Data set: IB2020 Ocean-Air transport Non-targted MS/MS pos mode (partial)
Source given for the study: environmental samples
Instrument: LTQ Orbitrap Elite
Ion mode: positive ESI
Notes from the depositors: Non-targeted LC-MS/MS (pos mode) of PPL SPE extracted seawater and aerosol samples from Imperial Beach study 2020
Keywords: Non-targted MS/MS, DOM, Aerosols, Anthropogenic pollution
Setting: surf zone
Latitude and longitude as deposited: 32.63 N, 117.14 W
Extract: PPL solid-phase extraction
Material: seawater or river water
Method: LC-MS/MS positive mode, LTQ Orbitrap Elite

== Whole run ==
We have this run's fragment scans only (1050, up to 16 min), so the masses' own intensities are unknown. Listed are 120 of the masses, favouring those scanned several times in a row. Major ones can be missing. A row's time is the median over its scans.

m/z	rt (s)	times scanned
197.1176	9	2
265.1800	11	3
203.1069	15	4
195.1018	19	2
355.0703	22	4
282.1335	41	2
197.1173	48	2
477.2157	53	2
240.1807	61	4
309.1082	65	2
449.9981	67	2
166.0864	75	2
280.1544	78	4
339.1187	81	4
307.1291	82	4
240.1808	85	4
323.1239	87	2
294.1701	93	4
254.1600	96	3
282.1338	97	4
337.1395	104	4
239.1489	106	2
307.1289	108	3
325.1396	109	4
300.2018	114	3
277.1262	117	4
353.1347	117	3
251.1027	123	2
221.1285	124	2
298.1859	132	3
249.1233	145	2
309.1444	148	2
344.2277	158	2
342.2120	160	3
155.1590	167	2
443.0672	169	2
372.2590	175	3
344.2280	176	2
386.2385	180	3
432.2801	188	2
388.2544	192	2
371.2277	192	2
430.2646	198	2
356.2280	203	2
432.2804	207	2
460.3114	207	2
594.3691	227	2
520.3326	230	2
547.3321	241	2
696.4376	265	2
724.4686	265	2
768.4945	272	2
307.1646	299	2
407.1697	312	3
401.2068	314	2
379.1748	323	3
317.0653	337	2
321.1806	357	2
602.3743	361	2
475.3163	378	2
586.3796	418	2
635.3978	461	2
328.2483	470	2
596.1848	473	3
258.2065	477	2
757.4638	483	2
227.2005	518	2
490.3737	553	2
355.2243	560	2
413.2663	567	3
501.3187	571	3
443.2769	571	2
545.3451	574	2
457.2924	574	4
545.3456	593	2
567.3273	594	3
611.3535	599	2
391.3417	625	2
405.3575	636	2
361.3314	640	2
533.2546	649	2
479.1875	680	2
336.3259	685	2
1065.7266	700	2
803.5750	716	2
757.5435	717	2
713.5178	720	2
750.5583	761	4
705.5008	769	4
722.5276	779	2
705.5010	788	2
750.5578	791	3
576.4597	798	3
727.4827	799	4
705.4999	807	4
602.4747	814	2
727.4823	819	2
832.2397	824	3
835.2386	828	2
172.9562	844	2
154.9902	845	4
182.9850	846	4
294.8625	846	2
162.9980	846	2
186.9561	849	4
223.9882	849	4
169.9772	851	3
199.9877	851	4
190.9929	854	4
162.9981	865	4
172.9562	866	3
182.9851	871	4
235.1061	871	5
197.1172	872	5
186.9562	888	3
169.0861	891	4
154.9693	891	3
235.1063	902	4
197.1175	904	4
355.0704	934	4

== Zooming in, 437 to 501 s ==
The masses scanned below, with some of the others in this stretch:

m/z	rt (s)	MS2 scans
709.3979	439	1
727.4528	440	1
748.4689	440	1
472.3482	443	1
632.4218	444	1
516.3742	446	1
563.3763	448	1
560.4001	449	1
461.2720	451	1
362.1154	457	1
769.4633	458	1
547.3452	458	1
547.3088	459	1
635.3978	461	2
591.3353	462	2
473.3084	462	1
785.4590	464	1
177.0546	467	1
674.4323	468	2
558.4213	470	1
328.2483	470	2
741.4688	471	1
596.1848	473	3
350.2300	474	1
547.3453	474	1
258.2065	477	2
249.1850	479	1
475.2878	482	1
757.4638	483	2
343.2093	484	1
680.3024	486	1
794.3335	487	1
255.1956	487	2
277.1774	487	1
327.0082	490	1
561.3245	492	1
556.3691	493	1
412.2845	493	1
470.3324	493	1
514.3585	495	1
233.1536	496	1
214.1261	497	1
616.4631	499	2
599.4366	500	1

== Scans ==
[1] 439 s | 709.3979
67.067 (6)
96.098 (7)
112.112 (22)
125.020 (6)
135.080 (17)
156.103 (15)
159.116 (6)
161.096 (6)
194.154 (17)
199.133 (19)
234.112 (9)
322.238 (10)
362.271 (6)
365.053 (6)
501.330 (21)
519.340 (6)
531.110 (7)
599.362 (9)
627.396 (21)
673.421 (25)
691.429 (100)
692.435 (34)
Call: Ion formula C32H62NaO15+; adduct and structure open. This ion alone may not settle the call.

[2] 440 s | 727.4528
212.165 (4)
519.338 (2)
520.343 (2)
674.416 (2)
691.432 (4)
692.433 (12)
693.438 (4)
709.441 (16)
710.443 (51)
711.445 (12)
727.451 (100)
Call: Ion formula probably C41H63N2O9+. A better scan would help confirm this.

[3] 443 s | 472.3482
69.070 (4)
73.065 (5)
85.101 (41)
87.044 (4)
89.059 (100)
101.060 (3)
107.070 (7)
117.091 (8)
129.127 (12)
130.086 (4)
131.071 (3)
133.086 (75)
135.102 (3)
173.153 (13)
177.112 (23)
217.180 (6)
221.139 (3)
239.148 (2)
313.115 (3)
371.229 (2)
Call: [M+NH4]+ of C22H46O9; best candidate, uncertain: CCCCCCOCCOCCOCCOCCOCCOCCOCCOCCO.
Peak formulas, by exact mass: m/z 217.180 C12H25O3+ | m/z 177.112 C8H17O4+ | m/z 173.153 C10H21O2+ | m/z 133.086 C6H13O3+ | m/z 129.127 C8H17O+ | m/z 117.091 C6H13O2+ | m/z 107.070 C4H11O3+ | m/z 89.059 C4H9O2+ | m/z 85.101 C6H13+ | m/z 73.065 C4H9O+
Chance of each structure for C22H46O9 [M+NH4]+: 0.59 CCCCCCOCCOCCOCCOCCOCCOCCOCCOCCO | 0.08 CCC(C)CCOCCOCCOCCOCCOCCOCCOCCOCCO | 0.33 other

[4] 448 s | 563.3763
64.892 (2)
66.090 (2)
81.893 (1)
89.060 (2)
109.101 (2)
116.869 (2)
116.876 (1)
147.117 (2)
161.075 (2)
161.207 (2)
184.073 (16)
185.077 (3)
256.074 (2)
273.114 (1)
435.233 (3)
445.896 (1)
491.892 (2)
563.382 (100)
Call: By mass alone: 109.101 C8H13+, 89.060 C4H9O2+.

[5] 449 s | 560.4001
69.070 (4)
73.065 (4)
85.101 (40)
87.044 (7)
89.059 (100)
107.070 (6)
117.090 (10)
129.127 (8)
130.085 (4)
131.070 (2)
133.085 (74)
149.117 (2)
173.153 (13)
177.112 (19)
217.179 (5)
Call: [M+NH4]+ of C26H54O11; best candidate, uncertain: CCCCCCOCCOCCOCCOCCOCCOCCOCCOCCOCCOCCO. Class: Organooxygen compounds.
Peak formulas, by exact mass: m/z 217.179 C12H25O3+ | m/z 177.112 C8H17O4+ | m/z 173.153 C10H21O2+ | m/z 133.085 C6H13O3+ | m/z 129.127 C8H17O+ | m/z 117.090 C6H13O2+ | m/z 107.070 C4H11O3+ | m/z 89.059 C4H9O2+ | m/z 87.044 C4H7O2+ | m/z 85.101 C6H13+ | m/z 69.070 C5H9+
Chance of each structure for C26H54O11 [M+NH4]+: 0.52 CCCCCCOCCOCCOCCOCCOCCOCCOCCOCCOCCOCCO | 0.03 CCC(C)CCOCCOCCOCCOCCOCCOCCOCCOCCOCCOCCO (in silico) | 0.45 other

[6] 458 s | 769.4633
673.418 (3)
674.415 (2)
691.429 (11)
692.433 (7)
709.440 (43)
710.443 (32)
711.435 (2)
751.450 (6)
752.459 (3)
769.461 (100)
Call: Mass differences fit H2O to 751.450, C2H4O2 to 709.440.

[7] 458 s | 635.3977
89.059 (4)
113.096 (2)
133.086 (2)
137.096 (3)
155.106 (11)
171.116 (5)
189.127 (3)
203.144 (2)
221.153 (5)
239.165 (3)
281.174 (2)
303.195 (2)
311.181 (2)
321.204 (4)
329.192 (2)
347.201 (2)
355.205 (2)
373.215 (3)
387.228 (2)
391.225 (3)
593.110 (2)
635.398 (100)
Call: By mass alone: 171.116 C13H15+, 155.106 C9H15O2+, 137.096 C9H13O+, 113.096 C7H13O+, 89.059 C4H9O2+. Possible markers: 89.059 (polyethylene glycol unit).

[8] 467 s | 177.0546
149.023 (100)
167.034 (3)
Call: Likely formula C10H8O3 ([M+H]+, ion C10H9O3+).
Peak formulas, by exact mass: m/z 149.023 C8H5O3+ (loss of C2H4)
Chance of each structure: 0.14 Monoethyl phthalate, CCOC(=O)c1ccccc1C(=O)O as [M+H-H2O]+ | 0.05 3,4-dihydro-2-benzoxepine-1,5-dione, O=C1CCOC(=O)c2ccccc21 as [M+H]+ | 0.81 other

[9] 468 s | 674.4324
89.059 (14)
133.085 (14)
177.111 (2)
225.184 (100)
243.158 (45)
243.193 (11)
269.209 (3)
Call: Likely formula C31H60O14 ([M+NH4]+, ion C31H64NO14+). A better scan would help confirm this.
Peak formulas, by exact mass: m/z 243.158 C13H23O4+ | m/z 225.184 C14H25O2+ | m/z 133.085 C6H13O3+ | m/z 89.059 C4H9O2+

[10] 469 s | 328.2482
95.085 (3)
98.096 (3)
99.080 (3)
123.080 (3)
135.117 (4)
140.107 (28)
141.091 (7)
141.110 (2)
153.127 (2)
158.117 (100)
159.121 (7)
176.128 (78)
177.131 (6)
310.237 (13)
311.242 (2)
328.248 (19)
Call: [M+H]+ of C18H33NO4; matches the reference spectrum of CC(C)CC1NC(=O)CCCCCCCC(C)OC(=O)CC1O.
Peak formulas, by exact mass: m/z 328.248 C18H34NO4+ (precursor) | m/z 310.237 C18H32NO3+ (loss of H2O) | m/z 176.128 C8H18NO3+ | m/z 158.117 C8H16NO2+ | m/z 140.107 C8H14NO+ | m/z 135.117 C10H15+ | m/z 123.080 C8H11O+

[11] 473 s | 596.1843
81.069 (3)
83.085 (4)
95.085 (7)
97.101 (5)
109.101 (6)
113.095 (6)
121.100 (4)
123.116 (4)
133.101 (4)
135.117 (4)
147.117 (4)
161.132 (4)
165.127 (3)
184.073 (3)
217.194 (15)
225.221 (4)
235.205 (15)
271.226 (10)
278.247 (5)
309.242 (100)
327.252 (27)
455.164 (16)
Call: Mass differences fit C2H8NO4P to 455.164. By mass alone: 113.095 C7H13O+, 109.101 C8H13+, 95.085 C7H11+.

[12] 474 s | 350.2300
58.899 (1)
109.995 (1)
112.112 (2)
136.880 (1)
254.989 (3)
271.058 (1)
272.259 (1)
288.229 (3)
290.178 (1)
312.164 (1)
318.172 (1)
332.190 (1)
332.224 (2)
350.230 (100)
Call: Elutes with scan 10, and together they fit one molecule, C18H33NO4, as [M+H]+ there and [M+Na]+ here. So this ion is probably C18H33NNaO4+.

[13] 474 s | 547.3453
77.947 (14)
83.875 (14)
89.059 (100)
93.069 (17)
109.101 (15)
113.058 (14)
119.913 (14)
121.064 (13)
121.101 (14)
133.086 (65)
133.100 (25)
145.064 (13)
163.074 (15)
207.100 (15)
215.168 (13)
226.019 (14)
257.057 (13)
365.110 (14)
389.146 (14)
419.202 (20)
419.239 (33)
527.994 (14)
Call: By mass alone: 133.100 C10H13+, 133.086 C6H13O3+, 121.101 C9H13+, 121.064 C8H9O+, 109.101 C8H13+, 89.059 C4H9O2+. Possible markers: 133.086 (polyethylene glycol unit), 89.059 (polyethylene glycol unit).

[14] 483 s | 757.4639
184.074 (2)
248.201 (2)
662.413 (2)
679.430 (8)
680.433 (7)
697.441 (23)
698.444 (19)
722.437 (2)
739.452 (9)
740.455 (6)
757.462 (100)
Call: Ion formula probably C42H65N2O10+. A better scan would help confirm this.
Peak formulas, by exact mass: m/z 757.462 C42H65N2O10+ (precursor) | m/z 739.452 C42H63N2O9+ (loss of H2O) | m/z 697.441 C40H61N2O8+ (loss of C2H4O2) | m/z 680.433 C37H62NO10+ (loss of C5H3N) | m/z 679.430 C40H59N2O7+ (loss of C2H6O3)

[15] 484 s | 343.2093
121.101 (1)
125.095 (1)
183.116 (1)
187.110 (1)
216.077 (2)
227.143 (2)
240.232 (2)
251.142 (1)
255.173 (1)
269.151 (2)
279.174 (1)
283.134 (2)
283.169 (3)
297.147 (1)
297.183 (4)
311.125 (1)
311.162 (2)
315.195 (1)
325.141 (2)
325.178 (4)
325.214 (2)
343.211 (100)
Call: By mass alone: 125.095 C8H13O+, 121.101 C9H13+.

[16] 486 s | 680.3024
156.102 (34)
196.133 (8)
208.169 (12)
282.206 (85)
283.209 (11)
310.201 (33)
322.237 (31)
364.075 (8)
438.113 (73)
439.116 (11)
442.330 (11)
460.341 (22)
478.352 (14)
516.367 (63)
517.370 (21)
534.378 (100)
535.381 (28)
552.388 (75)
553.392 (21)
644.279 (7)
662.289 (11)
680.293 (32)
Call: Mass differences fit H2O to 662.289. By mass alone: 156.102 C8H14NO2+.

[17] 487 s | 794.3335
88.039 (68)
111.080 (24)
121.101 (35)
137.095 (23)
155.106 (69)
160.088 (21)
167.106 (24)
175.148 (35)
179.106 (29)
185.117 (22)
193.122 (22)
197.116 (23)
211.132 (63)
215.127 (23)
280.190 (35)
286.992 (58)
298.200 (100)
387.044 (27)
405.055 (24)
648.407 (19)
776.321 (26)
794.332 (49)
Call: Mass differences fit H2O to 776.321. By mass alone: 167.106 C10H15O2+, 155.106 C9H15O2+, 137.095 C9H13O+, 121.101 C9H13+, 111.080 C7H11O+, 88.039 C3H6NO2+.

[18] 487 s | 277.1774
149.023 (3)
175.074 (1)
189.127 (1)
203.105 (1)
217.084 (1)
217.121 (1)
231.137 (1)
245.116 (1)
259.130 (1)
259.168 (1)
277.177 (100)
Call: Ion formula C15H26NaO3+; adduct and structure open. This ion alone may not settle the call.

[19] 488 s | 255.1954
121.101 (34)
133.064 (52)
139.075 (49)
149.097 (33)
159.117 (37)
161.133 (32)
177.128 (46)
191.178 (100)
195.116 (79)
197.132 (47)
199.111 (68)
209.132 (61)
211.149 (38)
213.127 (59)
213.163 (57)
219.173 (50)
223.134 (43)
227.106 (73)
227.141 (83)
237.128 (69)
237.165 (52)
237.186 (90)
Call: Ion formula C15H27O3+; adduct and structure open.

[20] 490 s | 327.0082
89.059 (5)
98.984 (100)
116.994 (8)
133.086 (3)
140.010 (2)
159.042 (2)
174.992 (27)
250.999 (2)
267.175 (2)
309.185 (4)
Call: Ion formula probably C9H19Cl3O4P+. Class: Organic phosphoric acids and derivatives.

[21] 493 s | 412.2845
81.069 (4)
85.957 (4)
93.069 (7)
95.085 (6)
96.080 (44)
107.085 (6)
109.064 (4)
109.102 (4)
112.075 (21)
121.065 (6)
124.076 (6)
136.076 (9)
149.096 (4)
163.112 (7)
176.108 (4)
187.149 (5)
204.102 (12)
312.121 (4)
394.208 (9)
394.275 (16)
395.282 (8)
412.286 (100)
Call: Likely formula C26H37NO3 ([M+H]+, ion C26H38NO3+).
Peak formulas, by exact mass: m/z 412.286 C26H38NO3+ (precursor) | m/z 204.102 C12H14NO2+ | m/z 163.112 C11H15O+ | m/z 149.096 C10H13O+ | m/z 136.076 C8H10NO+ | m/z 124.076 C7H10NO+ | m/z 121.065 C8H9O+ | m/z 112.075 C6H10NO+ | m/z 109.064 C7H9O+ | m/z 107.085 C8H11+ | m/z 96.080 C6H10N+ | m/z 95.085 C7H11+ | m/z 93.069 C7H9+ | m/z 81.069 C6H9+
Chance of each structure for C26H37NO3 [M+H]+: 0.44 Dysolenticin J, CC1(C)C(O)CCC2(C)C3CCC4(C)C(C5=CC(=O)NC5=O)CCC4(C)C3=CCC12 | 0.56 other

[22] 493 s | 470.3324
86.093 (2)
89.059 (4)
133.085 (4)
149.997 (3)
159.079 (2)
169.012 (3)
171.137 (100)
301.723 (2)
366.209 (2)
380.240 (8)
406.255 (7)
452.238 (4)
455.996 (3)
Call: [M+NH4]+ of C22H44O9; best candidate, uncertain: CCCCCCCC(=O)OCCOCCOCCOCCOCCOCCOCCO.
Peak formulas, by exact mass: m/z 171.137 C10H19O2+ | m/z 133.085 C6H13O3+
Chance of each structure for C22H44O9 [M+NH4]+: 0.70 CCCCCCCC(=O)OCCOCCOCCOCCOCCOCCOCCO | 0.30 other

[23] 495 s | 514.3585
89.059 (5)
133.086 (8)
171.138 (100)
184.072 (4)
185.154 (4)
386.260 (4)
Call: [M+NH4]+ of C24H48O10; best candidate, uncertain: CCCCCCCC(=O)OCCOCCOCCOCCOCCOCCOCCOCCO.
Peak formulas, by exact mass: m/z 185.154 C11H21O2+ | m/z 171.138 C10H19O2+ | m/z 133.086 C6H13O3+ | m/z 89.059 C4H9O2+
Chance of each structure for C24H48O10 [M+NH4]+: 0.67 CCCCCCCC(=O)OCCOCCOCCOCCOCCOCCOCCOCCO | 0.33 other

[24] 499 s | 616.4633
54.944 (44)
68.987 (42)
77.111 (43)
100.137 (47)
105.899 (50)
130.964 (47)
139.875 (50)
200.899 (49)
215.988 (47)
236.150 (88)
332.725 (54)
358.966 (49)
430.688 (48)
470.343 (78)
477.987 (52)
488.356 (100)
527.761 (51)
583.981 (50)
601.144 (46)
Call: Ion formula C30H66NO11+; adduct and structure open. A better scan would help confirm this. Some main peaks are unassigned, so the spectrum may be mixed.

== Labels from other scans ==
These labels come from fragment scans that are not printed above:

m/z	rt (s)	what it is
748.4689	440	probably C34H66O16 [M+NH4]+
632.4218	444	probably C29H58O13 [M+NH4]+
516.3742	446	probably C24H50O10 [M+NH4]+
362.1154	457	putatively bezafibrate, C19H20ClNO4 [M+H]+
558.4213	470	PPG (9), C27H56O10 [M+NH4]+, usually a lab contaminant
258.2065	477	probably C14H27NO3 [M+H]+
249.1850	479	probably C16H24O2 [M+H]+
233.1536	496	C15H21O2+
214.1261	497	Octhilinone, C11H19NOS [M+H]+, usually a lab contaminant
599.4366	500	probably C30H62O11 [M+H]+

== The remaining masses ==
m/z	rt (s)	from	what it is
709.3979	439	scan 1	probably C32H62NaO15+
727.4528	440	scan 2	tentatively C41H63N2O9+
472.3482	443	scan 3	tentatively CCCCCCOCCOCCOCCOCCOCCOCCOCCOCCO, C22H46O9 [M+NH4]+, usually a lab contaminant
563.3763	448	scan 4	no label
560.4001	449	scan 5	tentatively CCCCCCOCCOCCOCCOCCOCCOCCOCCOCCOCCOCCO, C26H54O11 [M+NH4]+, usually a lab contaminant
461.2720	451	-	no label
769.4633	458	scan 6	no label
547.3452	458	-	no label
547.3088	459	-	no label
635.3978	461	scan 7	no label
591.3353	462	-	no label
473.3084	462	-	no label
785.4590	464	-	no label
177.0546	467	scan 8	probably C10H8O3 [M+H]+
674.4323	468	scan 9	probably C31H60O14 [M+NH4]+
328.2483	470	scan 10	putatively CC(C)CC1NC(=O)CCCCCCCC(C)OC(=O)CC1O, C18H33NO4 [M+H]+
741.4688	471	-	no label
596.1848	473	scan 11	no label
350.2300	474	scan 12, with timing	probably [M+Na]+ of the molecule that gives 328.2483 (putatively CC(C)CC1NC(=O)CCCCCCCC(C)OC(=O)CC1O)
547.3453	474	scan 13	no label
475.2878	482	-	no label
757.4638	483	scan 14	tentatively C42H65N2O10+
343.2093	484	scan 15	no label
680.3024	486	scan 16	no label
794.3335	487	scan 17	no label
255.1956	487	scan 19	probably C15H27O3+
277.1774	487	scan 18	probably C15H26NaO3+
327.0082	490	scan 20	tentatively C9H19Cl3O4P+
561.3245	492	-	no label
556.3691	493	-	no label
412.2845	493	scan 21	probably C26H37NO3 [M+H]+
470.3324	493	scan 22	tentatively CCCCCCCC(=O)OCCOCCOCCOCCOCCOCCOCCO, C22H44O9 [M+NH4]+, usually a lab contaminant
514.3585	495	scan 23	tentatively CCCCCCCC(=O)OCCOCCOCCOCCOCCOCCOCCOCCO, C24H48O10 [M+NH4]+, usually a lab contaminant
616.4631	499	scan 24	probably C30H66NO11+ (the spectrum may be mixed)

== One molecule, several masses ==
- At 470 s, 2 masses probably come from one molecule, putatively CC(C)CC1NC(=O)CCCCCCCC(C)OC(=O)CC1O (C18H33NO4): 328.2483 [M+H]+ and 350.2300 [M+Na]+.